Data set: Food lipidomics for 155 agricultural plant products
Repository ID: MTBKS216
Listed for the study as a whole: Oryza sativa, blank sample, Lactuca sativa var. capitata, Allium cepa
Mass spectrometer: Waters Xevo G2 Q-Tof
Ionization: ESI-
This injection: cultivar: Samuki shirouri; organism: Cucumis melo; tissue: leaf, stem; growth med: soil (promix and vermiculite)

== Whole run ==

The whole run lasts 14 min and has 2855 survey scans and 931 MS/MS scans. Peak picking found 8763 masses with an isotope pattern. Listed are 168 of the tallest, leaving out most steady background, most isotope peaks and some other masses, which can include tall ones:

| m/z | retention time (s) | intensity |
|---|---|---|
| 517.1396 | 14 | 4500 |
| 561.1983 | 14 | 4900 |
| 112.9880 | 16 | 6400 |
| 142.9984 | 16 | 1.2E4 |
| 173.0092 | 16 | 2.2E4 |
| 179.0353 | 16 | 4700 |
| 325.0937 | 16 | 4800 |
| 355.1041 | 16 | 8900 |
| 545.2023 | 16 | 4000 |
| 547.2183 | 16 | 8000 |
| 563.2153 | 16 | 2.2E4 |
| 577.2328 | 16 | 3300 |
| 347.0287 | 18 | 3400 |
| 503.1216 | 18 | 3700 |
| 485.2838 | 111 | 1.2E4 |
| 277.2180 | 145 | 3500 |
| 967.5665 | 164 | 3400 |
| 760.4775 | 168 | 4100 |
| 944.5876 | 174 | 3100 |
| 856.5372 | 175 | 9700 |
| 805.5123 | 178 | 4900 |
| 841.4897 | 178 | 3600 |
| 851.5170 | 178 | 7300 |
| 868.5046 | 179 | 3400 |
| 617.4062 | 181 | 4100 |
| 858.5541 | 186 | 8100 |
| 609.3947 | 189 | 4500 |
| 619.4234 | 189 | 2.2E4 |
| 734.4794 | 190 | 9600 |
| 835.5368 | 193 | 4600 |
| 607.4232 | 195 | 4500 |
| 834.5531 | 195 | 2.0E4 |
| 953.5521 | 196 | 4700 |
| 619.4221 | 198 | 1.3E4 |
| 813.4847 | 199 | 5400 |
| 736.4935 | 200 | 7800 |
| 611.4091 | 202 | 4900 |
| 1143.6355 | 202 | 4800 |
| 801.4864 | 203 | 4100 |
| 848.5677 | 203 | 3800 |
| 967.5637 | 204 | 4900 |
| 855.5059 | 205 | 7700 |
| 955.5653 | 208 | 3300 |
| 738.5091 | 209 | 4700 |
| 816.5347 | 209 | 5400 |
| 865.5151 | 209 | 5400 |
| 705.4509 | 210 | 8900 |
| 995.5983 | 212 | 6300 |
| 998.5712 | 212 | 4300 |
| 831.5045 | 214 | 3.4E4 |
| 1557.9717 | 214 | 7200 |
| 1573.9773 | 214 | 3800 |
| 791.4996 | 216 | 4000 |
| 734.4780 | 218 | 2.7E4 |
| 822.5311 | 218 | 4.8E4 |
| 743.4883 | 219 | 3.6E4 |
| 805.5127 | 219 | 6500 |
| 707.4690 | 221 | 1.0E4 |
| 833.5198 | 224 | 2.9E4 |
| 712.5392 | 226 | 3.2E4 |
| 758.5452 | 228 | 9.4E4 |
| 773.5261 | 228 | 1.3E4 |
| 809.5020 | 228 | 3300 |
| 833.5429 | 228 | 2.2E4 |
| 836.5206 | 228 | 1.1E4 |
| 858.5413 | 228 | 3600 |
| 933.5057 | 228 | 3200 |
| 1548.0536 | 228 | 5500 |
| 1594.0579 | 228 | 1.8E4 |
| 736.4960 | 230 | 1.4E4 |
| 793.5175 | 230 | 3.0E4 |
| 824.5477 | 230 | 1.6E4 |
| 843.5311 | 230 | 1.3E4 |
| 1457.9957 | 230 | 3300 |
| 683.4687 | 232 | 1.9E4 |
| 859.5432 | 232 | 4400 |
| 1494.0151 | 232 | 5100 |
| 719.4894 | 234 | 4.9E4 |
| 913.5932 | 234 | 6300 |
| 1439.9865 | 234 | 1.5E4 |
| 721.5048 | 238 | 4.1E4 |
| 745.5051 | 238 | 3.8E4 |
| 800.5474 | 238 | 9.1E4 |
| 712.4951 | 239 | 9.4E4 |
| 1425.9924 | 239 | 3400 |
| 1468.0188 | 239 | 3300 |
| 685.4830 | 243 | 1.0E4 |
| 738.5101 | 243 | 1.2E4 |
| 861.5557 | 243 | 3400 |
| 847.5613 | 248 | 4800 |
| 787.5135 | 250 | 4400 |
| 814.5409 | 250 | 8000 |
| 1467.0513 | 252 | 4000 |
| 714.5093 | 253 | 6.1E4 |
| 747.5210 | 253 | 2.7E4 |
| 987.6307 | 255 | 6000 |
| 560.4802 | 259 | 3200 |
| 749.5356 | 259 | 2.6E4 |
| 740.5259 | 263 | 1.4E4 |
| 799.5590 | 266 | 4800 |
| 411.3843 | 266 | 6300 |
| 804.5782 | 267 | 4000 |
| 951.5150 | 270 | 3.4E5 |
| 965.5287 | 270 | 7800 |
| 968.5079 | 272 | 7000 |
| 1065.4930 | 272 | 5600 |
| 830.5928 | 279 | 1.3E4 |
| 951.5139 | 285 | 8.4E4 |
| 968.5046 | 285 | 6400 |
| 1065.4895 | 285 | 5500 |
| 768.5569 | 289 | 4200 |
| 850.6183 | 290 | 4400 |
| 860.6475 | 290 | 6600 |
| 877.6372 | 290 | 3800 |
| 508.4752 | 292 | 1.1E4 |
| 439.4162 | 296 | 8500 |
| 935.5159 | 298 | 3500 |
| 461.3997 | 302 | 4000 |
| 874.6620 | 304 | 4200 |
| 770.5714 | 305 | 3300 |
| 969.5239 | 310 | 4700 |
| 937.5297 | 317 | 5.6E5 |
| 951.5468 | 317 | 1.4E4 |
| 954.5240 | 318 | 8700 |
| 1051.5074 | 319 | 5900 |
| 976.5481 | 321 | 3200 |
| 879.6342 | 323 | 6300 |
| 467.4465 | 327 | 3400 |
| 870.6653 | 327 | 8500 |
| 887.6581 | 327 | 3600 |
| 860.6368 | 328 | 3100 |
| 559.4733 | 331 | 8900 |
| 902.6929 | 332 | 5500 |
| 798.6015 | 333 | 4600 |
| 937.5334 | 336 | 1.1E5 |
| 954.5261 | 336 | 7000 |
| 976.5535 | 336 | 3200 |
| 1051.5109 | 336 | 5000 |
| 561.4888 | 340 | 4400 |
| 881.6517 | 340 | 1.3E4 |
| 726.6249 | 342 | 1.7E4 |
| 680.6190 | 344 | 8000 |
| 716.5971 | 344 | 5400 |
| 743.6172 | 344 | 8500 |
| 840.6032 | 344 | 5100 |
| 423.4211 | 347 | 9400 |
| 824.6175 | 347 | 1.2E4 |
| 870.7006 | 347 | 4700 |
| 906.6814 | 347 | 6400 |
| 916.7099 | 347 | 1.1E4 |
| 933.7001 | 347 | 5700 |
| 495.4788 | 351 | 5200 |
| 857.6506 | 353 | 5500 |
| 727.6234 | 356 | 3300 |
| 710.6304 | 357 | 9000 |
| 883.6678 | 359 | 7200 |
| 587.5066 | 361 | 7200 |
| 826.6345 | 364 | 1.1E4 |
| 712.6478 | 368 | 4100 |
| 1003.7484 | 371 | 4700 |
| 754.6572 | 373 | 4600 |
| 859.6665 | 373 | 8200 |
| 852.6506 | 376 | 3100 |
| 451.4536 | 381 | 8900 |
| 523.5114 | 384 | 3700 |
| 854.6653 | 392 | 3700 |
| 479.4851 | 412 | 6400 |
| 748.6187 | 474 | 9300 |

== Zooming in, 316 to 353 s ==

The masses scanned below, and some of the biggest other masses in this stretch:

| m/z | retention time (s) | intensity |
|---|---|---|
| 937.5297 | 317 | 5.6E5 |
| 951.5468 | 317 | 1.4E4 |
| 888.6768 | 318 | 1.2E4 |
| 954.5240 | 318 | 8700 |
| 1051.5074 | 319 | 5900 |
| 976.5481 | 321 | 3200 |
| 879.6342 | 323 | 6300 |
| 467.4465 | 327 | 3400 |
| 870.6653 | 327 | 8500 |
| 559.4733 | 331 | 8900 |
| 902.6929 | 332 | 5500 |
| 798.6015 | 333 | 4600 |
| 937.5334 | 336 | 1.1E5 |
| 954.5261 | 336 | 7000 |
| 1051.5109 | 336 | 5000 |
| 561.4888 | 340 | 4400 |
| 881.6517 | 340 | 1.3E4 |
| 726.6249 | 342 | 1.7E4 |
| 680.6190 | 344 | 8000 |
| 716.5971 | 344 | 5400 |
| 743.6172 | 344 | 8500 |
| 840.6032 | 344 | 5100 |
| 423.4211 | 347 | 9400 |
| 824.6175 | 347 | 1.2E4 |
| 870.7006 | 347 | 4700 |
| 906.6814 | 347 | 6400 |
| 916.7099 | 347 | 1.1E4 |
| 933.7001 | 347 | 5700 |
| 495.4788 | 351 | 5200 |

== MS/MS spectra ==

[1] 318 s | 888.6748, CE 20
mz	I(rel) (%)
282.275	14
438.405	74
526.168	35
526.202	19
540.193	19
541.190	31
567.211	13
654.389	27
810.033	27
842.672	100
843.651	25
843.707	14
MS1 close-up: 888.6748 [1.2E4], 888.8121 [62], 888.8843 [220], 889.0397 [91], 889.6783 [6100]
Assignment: Ion formula probably C49H95NO10P-.

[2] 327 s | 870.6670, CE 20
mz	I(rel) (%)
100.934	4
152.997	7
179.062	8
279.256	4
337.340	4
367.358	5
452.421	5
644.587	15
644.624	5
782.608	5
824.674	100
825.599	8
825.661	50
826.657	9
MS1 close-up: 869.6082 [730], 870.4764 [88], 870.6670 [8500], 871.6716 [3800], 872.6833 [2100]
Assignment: Ion formula probably C49H92NO11-.

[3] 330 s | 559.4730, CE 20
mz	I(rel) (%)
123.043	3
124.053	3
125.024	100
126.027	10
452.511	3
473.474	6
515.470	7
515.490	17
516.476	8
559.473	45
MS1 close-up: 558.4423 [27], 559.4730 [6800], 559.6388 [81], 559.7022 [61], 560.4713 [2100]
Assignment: C36H63O4-; most likely C36H64O4 as [M-H]-. No structure assigned. Estimated probability 0.94.
Possible structures for C36H64O4 [M-H]- (probability):
CCCCCCCCCCCCCCCCCCCCCCCCCCCCCC(=O)c1c(O)cc(O)cc1O (in silico), p=12%
none of these, p=88%
Fragment ions:
125.024 C6H5O3-
473.474 C33H61O- (C3H2O3 lost)
559.473 precursor

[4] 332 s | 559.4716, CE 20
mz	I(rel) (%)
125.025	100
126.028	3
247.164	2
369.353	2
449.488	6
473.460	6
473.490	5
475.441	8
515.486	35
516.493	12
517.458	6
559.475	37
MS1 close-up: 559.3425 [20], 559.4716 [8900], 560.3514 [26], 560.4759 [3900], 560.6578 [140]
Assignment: C36H63O4-; most likely C36H64O4 as [M-H]-. No structure assigned. Estimated probability 0.91.
Possible structures for C36H64O4 [M-H]- (probability):
CCCCCCCCCCCCCCCCCCCCCCCCCCCCCC(=O)c1c(O)cc(O)cc1O (in silico), p=12%
none of these, p=88%
Fragment ions:
125.025 C6H5O3-
515.486 C35H63O2- (CO2 lost)
559.475 precursor

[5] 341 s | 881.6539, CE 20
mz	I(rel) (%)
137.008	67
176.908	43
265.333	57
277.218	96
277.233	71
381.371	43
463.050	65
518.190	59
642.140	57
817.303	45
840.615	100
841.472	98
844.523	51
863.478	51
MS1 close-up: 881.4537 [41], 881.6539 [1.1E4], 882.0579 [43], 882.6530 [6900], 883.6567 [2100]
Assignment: Ion formula probably C54H89O9-. A better scan would help confirm this.

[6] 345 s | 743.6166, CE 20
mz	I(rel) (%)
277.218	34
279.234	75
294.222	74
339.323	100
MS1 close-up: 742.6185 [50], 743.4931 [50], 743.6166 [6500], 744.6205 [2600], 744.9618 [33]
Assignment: Ion formula probably C47H83O6-. A better scan would help confirm this. Estimated probability 0.71.
Fragment ions:
277.218 C18H29O2-
279.234 C18H31O2-
294.222 C18H30O3-•

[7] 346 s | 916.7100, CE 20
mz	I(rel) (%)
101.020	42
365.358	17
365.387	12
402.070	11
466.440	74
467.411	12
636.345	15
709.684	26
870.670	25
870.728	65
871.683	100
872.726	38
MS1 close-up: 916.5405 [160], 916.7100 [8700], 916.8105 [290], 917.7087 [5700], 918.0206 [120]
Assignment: Composition C51H98NO12-; not identified further. A better scan would help confirm this.

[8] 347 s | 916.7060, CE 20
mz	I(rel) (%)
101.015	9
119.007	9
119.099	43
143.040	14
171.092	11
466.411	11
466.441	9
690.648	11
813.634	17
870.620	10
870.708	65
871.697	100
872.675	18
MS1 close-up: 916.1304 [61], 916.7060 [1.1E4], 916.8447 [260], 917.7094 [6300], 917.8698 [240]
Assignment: Ion formula probably C51H99NO10P-.

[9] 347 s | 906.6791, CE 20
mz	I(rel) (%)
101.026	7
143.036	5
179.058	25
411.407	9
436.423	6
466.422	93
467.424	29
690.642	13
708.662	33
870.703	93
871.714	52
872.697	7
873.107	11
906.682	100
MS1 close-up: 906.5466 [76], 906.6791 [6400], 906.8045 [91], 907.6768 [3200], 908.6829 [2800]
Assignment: Comes out with scan 7, and together they fit one molecule, C50H97NO10, as [M+HCOO]- there and [M+Cl]- here. A weak lead: HexCer 44:1;O4, C50H97NO10, [M+Cl]-. A better scan would help confirm this. Estimated probability 0.51.
Fragment ions:
143.036 C6H7O4-
179.058 C6H11O6-
466.422 C30H57ClN-
690.642 C44H84NO4-
870.703 C50H96NO10- (HCl lost)
906.682 precursor

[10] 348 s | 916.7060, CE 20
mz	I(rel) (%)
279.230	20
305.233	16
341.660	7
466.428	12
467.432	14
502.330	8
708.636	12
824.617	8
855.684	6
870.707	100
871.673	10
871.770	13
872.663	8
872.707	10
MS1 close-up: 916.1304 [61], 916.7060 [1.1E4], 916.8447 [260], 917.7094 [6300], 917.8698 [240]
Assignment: Appears at about the same time as scan 9, and together they fit one molecule, C50H97NO10, as [M+Cl]- there and [M+HCOO]- here. Going by this scan only: Ion formula probably C51H99NO10P-.

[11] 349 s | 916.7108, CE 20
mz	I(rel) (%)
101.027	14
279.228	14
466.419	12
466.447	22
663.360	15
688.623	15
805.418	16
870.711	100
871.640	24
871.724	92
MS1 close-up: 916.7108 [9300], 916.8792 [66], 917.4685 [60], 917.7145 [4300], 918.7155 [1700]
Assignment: Comes out with scan 9, and the two masses fit one molecule, C50H97NO10, as [M+Cl]- there and [M+HCOO]- here. That would make the ion C51H98NO12-.

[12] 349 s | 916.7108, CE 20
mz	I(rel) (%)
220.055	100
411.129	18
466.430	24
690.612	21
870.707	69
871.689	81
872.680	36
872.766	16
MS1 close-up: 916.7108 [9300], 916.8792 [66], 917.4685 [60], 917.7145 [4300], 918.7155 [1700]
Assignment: Comes out with scan 9, and together they fit one molecule, C50H97NO10, as [M+Cl]- there and [M+HCOO]- here. That would make the ion C51H98NO12-.
Fragment ions:
466.430 C29H56NO3-
870.707 C50H96NO10- (CH2O2 lost)
871.689 C50H95O11- (CH3NO lost)
872.680 C49H94NO11- (C2H4O lost)

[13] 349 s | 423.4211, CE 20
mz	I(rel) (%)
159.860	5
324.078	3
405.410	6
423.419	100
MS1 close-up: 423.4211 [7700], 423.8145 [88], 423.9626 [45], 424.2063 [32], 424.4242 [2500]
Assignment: C28H55O2-; most likely C28H56O2 as [M-H]-. No structure assigned.

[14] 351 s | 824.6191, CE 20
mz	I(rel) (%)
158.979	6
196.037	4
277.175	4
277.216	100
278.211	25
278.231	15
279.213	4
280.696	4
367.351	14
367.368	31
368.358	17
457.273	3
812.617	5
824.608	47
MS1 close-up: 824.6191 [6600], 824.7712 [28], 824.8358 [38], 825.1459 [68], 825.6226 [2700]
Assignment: Likely the lipid PE 42:3 (C47H88NO8P, [M-H]-). A better scan would help confirm this. Estimated probability 0.75.
Fragment ions:
277.216 C18H29O2-

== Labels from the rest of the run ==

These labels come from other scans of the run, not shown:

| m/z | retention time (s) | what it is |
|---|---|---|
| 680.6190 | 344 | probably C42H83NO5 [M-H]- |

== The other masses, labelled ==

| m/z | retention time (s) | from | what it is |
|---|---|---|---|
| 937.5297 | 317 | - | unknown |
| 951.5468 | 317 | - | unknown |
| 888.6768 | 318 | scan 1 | tentatively C49H95NO10P- |
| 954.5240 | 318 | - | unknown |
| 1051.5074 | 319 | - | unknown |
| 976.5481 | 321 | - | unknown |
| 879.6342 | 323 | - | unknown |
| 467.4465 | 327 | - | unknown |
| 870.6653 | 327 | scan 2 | tentatively C49H92NO11- |
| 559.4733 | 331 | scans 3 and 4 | probably C36H64O4 [M-H]- |
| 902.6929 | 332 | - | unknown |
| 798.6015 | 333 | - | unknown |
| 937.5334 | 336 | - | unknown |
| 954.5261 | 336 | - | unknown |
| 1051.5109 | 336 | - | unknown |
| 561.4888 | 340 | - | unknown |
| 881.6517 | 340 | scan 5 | tentatively C54H89O9- |
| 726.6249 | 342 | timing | probably [M+HCOO]- of the molecule that gives 680.6190 (C42H83NO5) |
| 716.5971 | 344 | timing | probably [M+Cl]- of the molecule that gives 680.6190 (C42H83NO5) |
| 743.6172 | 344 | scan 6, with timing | tentatively C47H83O6-, though it may just be [M+NO3]- of the molecule that gives 680.6190 (C42H83NO5) |
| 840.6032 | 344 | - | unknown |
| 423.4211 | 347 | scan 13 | probably C28H56O2 [M-H]- |
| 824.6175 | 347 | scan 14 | likely PE 42:3, C47H88NO8P [M-H]- |
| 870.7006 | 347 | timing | probably [M-H]- of the molecule that gives 906.6814 (tentatively HexCer 44:1;O4) |
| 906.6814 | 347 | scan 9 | tentatively HexCer 44:1;O4, C50H97NO10 [M+Cl]- |
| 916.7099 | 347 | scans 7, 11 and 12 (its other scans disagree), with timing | probably [M+HCOO]- of the molecule that gives 906.6814 (tentatively HexCer 44:1;O4) |
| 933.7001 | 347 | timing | probably [M+NO3]- of the molecule that gives 906.6814 (tentatively HexCer 44:1;O4) |
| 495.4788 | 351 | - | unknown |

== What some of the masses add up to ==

- At 344 s, 3 masses probably come from one molecule, C42H83NO5: 680.6190 [M-H]-, 726.6249 [M+HCOO]- and 716.5971 [M+Cl]-.
- At 347 s, 4 masses probably come from one molecule, tentatively HexCer 44:1;O4 (C50H97NO10): 906.6814 [M+Cl]-, 870.7006 [M-H]-, 916.7099 [M+HCOO]- and 933.7001 [M+NO3]-.